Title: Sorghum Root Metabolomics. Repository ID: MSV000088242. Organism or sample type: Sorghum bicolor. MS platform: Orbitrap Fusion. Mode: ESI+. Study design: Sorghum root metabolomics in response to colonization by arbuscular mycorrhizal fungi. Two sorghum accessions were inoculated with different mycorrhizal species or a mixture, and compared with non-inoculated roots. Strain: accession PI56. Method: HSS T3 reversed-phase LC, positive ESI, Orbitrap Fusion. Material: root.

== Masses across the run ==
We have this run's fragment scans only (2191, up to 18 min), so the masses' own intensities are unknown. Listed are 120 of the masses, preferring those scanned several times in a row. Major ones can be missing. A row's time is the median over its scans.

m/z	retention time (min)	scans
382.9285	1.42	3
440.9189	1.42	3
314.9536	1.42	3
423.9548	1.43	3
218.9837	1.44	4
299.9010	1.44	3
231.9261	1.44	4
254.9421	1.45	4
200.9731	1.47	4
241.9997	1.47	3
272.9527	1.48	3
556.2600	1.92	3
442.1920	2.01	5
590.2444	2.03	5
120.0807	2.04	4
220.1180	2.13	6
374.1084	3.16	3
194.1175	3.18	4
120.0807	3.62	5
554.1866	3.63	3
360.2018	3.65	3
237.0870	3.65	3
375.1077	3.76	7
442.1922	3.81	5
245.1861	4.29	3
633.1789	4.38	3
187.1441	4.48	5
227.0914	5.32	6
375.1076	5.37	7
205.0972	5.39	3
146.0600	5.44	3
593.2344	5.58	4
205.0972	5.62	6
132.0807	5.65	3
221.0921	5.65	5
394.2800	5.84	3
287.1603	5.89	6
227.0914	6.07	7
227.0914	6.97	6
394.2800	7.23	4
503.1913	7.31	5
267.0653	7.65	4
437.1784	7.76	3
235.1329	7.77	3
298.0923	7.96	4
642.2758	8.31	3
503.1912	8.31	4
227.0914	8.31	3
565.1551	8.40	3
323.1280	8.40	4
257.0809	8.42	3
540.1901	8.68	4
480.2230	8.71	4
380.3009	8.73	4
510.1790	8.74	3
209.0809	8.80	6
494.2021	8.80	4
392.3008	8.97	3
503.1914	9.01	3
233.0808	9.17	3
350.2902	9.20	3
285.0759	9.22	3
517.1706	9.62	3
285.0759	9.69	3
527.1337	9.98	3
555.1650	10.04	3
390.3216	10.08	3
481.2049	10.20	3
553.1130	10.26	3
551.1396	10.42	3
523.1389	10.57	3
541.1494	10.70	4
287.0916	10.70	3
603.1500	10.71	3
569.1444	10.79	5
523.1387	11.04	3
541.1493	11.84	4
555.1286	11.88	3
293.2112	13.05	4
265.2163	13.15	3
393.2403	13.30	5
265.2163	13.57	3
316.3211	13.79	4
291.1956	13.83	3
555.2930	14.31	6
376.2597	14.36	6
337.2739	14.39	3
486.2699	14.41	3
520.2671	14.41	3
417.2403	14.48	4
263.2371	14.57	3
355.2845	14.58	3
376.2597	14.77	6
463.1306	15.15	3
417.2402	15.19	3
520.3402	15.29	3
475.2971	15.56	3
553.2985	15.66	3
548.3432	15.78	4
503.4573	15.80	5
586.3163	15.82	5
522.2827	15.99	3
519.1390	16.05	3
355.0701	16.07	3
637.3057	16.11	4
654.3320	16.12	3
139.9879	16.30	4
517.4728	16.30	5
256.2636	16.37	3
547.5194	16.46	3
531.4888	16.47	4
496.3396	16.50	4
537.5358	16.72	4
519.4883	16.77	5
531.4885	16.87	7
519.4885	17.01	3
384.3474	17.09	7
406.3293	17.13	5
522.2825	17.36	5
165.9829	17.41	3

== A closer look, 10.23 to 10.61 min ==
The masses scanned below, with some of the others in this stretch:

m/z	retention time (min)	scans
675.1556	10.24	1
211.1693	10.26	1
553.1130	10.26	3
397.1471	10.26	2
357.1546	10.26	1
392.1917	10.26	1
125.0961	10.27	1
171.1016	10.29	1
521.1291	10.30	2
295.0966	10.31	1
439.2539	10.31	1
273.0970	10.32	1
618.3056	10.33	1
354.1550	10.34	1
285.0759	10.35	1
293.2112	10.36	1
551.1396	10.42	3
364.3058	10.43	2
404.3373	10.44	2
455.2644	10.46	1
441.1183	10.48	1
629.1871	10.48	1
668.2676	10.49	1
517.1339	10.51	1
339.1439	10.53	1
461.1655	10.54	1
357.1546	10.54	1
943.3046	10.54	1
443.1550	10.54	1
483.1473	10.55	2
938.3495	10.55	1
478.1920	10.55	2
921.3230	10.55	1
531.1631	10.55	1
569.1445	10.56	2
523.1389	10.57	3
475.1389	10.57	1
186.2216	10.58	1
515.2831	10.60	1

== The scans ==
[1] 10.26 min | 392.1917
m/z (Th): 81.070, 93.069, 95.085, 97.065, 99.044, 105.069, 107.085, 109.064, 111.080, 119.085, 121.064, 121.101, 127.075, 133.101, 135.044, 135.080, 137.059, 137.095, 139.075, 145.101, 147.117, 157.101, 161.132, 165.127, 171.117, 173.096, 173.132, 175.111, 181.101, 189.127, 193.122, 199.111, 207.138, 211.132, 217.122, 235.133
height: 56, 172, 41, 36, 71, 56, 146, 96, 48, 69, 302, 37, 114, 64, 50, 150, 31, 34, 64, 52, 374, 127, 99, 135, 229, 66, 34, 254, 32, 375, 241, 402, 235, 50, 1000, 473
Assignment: [M+NH4]+ of C17H26O9; probably CC(CC=CCC(C)C(CC(=O)O)OC(=O)CC(=O)O)C(O)CC(=O)O or a near isomer. (p = 0.73).
Peaks:
235.133 C14H19O3+
217.122 C14H17O2+
211.132 C12H19O3+
207.138 C13H19O2+
199.111 C14H15O+
193.122 C12H17O2+
189.127 C13H17O+
175.111 C12H15O+
173.096 C12H13O+
171.117 C13H15+
165.127 C11H17O+
161.132 C12H17+
157.101 C12H13+
147.117 C11H15+
145.101 C11H13+
139.075 C8H11O2+
135.080 C9H11O+
135.044 C8H7O2+
133.101 C10H13+
127.075 C7H11O2+
121.064 C8H9O+
119.085 C9H11+
111.080 C7H11O+
109.064 C7H9O+
107.085 C8H11+
105.069 C8H9+
99.044 C5H7O2+
95.085 C7H11+
93.069 C7H9+
81.070 C6H9+

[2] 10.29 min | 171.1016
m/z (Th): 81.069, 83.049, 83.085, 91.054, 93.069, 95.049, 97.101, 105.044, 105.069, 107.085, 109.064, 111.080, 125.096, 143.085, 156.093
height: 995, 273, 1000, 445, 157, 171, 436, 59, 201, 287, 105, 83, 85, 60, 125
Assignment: Composition C9H15O3+; not identified further. (p = 1.00).
Peaks:
125.096 C8H13O+
111.080 C7H11O+
109.064 C7H9O+
107.085 C8H11+
105.069 C8H9+
97.101 C7H13+
95.049 C6H7O+
93.069 C7H9+
91.054 C7H7+
83.085 C6H11+
83.049 C5H7O+
81.069 C6H9+

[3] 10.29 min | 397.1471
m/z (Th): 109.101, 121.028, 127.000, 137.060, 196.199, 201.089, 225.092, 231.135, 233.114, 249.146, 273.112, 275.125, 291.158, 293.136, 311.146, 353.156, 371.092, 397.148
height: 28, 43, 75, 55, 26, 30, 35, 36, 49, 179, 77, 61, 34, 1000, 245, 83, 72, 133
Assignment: Comes out with scan 1, and together they fit one molecule, C17H26O9, as [M+NH4]+ there and [M+Na]+ here. That would make the ion C17H26NaO9+.
Peaks:
397.148 C17H26NaO9+ (precursor)
353.156 C16H26NaO7+
311.146 C14H24NaO6+
293.136 C14H22NaO5+
275.125 C14H20NaO4+
273.112 C16H17O4+
249.146 C13H22NaO3+
233.114 C12H18NaO3+
137.060 C8H9O2+
127.000 C3H4NaO4+
121.028 C7H5O2+

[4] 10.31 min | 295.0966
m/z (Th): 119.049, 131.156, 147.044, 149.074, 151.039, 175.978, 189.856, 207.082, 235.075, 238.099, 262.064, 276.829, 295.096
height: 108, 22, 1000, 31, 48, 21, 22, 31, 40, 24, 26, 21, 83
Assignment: Composition C18H15O4+; not identified further. (p = 0.97).
Peaks:
295.096 C18H15O4+ (precursor)
235.075 C16H11O2+
151.039 C8H7O3+
147.044 C9H7O2+
119.049 C8H7O+

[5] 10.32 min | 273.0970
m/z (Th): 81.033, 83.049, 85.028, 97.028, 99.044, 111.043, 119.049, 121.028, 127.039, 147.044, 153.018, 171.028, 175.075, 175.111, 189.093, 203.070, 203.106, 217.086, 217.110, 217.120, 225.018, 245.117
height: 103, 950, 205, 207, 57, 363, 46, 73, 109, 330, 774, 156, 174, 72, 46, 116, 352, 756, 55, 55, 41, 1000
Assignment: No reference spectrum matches. No confident formula. Precursor loses C6H10O4 to 127.039, C6H10O5 to 111.043. Low-mass fragments fit 171.028 C7H7O5+, 111.043 C6H7O2+, 99.044 C5H7O2+, 97.028 C5H5O2+, 85.028 C4H5O2+, 83.049 C5H7O+, 81.033 C5H5O+.

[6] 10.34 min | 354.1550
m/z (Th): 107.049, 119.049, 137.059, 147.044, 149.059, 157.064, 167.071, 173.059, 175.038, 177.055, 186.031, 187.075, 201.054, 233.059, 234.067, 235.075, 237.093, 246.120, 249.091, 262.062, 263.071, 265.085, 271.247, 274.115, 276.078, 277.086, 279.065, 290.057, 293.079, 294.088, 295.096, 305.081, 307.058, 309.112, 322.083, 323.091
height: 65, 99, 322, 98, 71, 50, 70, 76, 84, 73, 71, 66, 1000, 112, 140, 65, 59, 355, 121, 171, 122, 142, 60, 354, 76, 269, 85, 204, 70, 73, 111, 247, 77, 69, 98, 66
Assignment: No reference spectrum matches. No confident formula. Low-mass fragments fit 137.059 C8H9O2+, 107.049 C7H7O+.

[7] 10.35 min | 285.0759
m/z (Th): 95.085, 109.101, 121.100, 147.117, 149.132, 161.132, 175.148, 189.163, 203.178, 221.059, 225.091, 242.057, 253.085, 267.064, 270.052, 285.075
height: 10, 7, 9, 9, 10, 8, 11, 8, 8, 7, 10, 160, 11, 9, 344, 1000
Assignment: [M+H]+ of C16H12O5; a weak lead is Acacetin, COc1ccc(-c2cc(=O)c3c(O)cc(O)cc3o2)cc1 or something close to it. (p = 0.52).
Ranked candidates for C16H12O5 [M+H]+:
21% Acacetin, COc1ccc(-c2cc(=O)c3c(O)cc(O)cc3o2)cc1
8% Genkwanin, COc1cc(O)c2c(=O)cc(-c3ccc(O)cc3)oc2c1
71% not listed
Peaks:
285.075 C16H13O5+ (precursor)
270.052 C15H10O5+•
242.057 C14H10O4+•

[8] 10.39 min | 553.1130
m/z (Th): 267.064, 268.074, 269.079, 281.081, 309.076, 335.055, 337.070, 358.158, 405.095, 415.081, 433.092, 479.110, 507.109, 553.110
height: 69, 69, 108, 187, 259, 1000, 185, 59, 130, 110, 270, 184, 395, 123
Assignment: Likely formula C31H20O10 ([M+H]+, ion C31H21O10+).

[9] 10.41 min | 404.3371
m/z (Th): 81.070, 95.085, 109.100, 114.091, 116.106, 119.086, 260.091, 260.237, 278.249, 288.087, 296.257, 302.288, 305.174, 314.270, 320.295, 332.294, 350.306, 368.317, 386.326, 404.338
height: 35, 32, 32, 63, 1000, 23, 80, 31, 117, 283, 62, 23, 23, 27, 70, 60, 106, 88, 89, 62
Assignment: Likely formula C22H45NO5 ([M+H]+, ion C22H46NO5+). (p = 0.78).
Peaks:
404.338 C22H46NO5+ (precursor)
386.326 C22H44NO4+
332.294 C22H38NO+
116.106 C6H14NO+
114.091 C6H12NO+

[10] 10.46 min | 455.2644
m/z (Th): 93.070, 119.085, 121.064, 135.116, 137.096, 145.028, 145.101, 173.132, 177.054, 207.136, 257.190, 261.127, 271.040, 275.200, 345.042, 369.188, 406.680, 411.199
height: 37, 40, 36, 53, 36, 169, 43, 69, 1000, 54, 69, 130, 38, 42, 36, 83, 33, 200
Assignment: Ion formula probably C24H39O8+. A better scan would help confirm this. (p = 0.76).
Peaks:
411.199 C21H31O8+
275.200 C18H27O2+
257.190 C18H25O+
177.054 C10H9O3+
173.132 C13H17+
145.101 C11H13+
145.028 C9H5O2+
135.116 C10H15+
119.085 C9H11+

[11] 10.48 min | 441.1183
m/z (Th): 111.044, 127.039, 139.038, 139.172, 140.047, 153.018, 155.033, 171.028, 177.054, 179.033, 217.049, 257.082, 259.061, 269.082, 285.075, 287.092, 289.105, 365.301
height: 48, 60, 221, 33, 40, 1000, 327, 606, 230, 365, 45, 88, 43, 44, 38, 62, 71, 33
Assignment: Likely formula C23H20O9 ([M+H]+, ion C23H21O9+). (p = 0.87).
Peaks:
289.105 C16H17O5+
217.049 C12H9O4+
179.033 C9H7O4+
177.054 C10H9O3+
171.028 C7H7O5+
155.033 C7H7O4+
153.018 C7H5O4+
139.038 C7H7O3+
127.039 C6H7O3+
111.044 C6H7O2+

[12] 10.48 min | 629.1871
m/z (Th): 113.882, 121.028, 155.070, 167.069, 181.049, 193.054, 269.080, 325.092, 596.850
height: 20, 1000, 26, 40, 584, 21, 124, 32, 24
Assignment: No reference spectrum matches. Formula candidates: C23H39N2O14P2+, score 0.10.

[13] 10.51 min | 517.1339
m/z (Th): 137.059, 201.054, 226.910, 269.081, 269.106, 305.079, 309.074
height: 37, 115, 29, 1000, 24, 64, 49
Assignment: [M+H]+ of C25H24O12; probably 6'-Malonyl Ononin, COc1ccc(-c2coc3cc(OC4OC(COC(=O)CC(=O)O)C(O)C(O)C4O)ccc3c2=O)cc1 or a near isomer. (p = 0.86). Class: Isoflavonoids.
Ranked candidates for C25H24O12 [M+H]+:
34% 6'-Malonyl Ononin, COc1ccc(-c2coc3cc(OC4OC(COC(=O)CC(=O)O)C(O)C(O)C4O)ccc3c2=O)cc1
3% Cc1ccc(-c2coc3cc(OC4OC(COC(=O)CC(=O)O)C(O)C(O)C4O)cc(O)c3c2=O)cc1
63% not listed
Peaks:
309.074 C18H13O5+
305.079 C19H13O4+
269.081 C16H13O4+
201.054 C12H9O3+

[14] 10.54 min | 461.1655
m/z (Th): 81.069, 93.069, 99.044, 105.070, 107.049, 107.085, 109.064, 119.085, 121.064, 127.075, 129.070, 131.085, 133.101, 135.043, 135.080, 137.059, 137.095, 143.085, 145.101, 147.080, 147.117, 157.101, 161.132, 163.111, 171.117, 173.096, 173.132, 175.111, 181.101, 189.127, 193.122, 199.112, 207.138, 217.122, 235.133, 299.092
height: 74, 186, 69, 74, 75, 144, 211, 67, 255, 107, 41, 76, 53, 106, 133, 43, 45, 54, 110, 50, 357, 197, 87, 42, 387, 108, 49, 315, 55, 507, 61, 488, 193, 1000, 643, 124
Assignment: Ion formula probably C20H29O12+. Another ion of the same compound would help confirm this. (p = 0.71).
Peaks:
235.133 C14H19O3+
217.122 C14H17O2+
207.138 C13H19O2+
199.112 C14H15O+
193.122 C12H17O2+
189.127 C13H17O+
181.101 C14H13+
175.111 C12H15O+
173.132 C13H17+
173.096 C12H13O+
171.117 C13H15+
163.111 C11H15O+
161.132 C12H17+
157.101 C12H13+
147.117 C11H15+
147.080 C10H11O+
145.101 C11H13+
143.085 C11H11+
137.095 C9H13O+
137.059 C8H9O2+
135.080 C9H11O+
135.043 C8H7O2+
133.101 C10H13+
131.085 C10H11+
129.070 C10H9+
127.075 C7H11O2+
121.064 C8H9O+
119.085 C9H11+
109.064 C7H9O+
107.085 C8H11+
107.049 C7H7O+
105.070 C8H9+
99.044 C5H7O2+
93.069 C7H9+
81.069 C6H9+

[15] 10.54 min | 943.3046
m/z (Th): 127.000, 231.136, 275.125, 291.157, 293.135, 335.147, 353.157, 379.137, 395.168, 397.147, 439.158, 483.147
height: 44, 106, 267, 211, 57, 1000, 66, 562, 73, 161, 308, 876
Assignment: Ion formula probably C40H56NaO24+. (p = 0.70).
Peaks:
483.147 C22H27O12+
439.158 C21H27O10+
397.147 C19H25O9+
395.168 C20H27O8+
379.137 C19H23O8+
353.157 C16H26NaO7+
293.135 C14H22NaO5+
231.136 C13H20NaO2+
127.000 C3H4NaO4+

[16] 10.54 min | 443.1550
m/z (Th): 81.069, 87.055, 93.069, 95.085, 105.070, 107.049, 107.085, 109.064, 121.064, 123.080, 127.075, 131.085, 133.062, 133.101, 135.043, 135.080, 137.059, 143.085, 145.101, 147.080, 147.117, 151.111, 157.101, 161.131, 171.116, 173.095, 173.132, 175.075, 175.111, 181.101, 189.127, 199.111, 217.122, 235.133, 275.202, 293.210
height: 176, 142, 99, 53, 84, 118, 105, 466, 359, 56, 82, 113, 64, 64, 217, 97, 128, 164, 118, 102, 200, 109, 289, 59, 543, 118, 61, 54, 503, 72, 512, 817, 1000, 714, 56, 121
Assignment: C20H27O11+ fits the precursor's mass; [M+H]+ of C20H26O11. Structure not assigned.
Peaks:
235.133 C14H19O3+
217.122 C14H17O2+
199.111 C14H15O+
189.127 C13H17O+
181.101 C14H13+
175.111 C12H15O+
175.075 C11H11O2+
173.132 C13H17+
173.095 C12H13O+
171.116 C13H15+
161.131 C12H17+
157.101 C12H13+
151.111 C10H15O+
147.117 C11H15+
147.080 C10H11O+
145.101 C11H13+
143.085 C11H11+
137.059 C8H9O2+
135.080 C9H11O+
135.043 C8H7O2+
133.101 C10H13+
131.085 C10H11+
127.075 C7H11O2+
123.080 C8H11O+
121.064 C8H9O+
109.064 C7H9O+
107.085 C8H11+
107.049 C7H7O+
105.070 C8H9+
95.085 C7H11+
93.069 C7H9+
81.069 C6H9+

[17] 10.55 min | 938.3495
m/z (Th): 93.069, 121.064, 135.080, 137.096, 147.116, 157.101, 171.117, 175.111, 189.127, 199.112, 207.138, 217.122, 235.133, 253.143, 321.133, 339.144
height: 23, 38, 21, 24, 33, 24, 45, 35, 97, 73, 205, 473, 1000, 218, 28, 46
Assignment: Ion formula probably C40H60NO24+. Another ion of the same compound would help confirm this. (p = 0.69).
Peaks:
253.143 C14H21O4+
235.133 C14H19O3+
217.122 C14H17O2+
207.138 C13H19O2+
199.112 C14H15O+
189.127 C13H17O+
171.117 C13H15+

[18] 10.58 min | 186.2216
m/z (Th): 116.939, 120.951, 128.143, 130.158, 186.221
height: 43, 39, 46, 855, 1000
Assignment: Composition C12H28N+; not identified further. (p = 1.00). Class: Organonitrogen compounds.
Peaks:
186.221 C12H28N+ (precursor)
130.158 C8H20N+
128.143 C8H18N+

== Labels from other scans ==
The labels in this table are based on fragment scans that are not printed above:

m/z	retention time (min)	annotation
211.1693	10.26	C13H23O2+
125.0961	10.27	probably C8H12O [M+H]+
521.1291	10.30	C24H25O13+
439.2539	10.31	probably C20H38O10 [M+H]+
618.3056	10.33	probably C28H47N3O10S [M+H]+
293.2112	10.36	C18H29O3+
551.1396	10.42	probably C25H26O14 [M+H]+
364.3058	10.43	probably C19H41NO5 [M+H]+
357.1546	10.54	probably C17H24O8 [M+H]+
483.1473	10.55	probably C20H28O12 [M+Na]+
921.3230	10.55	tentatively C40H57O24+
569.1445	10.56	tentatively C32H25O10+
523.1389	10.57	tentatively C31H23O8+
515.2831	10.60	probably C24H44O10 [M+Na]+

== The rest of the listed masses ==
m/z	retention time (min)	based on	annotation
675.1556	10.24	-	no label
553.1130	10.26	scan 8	probably C31H20O10 [M+H]+
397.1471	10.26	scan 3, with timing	probably [M+Na]+ of the molecule that gives 392.1917 (C17H26O9)
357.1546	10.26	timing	probably [M+H-H2O]+ of the molecule that gives 392.1917 (C17H26O9)
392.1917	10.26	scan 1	likely CC(CC=CCC(C)C(CC(=O)O)OC(=O)CC(=O)O)C(O)CC(=O)O or an isomer, C17H26O9 [M+NH4]+
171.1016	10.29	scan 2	C9H15O3+
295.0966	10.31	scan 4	C18H15O4+
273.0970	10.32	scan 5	no label
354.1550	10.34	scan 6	no label
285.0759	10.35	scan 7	tentatively Acacetin or an isomer, C16H12O5 [M+H]+
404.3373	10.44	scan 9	probably C22H45NO5 [M+H]+
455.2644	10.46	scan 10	tentatively C24H39O8+
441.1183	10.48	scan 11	probably C23H20O9 [M+H]+
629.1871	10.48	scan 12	no label
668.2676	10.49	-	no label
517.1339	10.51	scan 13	likely 6'-Malonyl Ononin or an isomer, C25H24O12 [M+H]+
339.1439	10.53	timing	probably [M+H-H2O]+ of the molecule that gives 357.1546 (C17H24O8)
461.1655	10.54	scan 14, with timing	probably [M+H]+ of the molecule that gives 483.1473 (C20H28O12)
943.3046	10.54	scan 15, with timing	probably [2M+Na]+ of the molecule that gives 483.1473 (C20H28O12)
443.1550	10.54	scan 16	probably C20H26O11 [M+H]+
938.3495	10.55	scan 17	tentatively C40H60NO24+
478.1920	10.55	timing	probably [M+NH4]+ of the molecule that gives 483.1473 (C20H28O12)
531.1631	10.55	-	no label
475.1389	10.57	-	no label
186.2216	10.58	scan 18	C12H28N+

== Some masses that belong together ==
- At 10.26 min, 3 masses probably come from one molecule, likely CC(CC=CCC(C)C(CC(=O)O)OC(=O)CC(=O)O)C(O)CC(=O)O or an isomer (C17H26O9): 392.1917 [M+NH4]+, 397.1471 [M+Na]+ and 357.1546 [M+H-H2O]+.
- At 10.54 min, 2 masses probably come from one molecule, C17H24O8: 357.1546 [M+H]+ and 339.1439 [M+H-H2O]+.
- At 10.55 min, 4 masses probably come from one molecule, C20H28O12: 483.1473 [M+Na]+, 461.1655 [M+H]+, 478.1920 [M+NH4]+ and 943.3046 [2M+Na]+.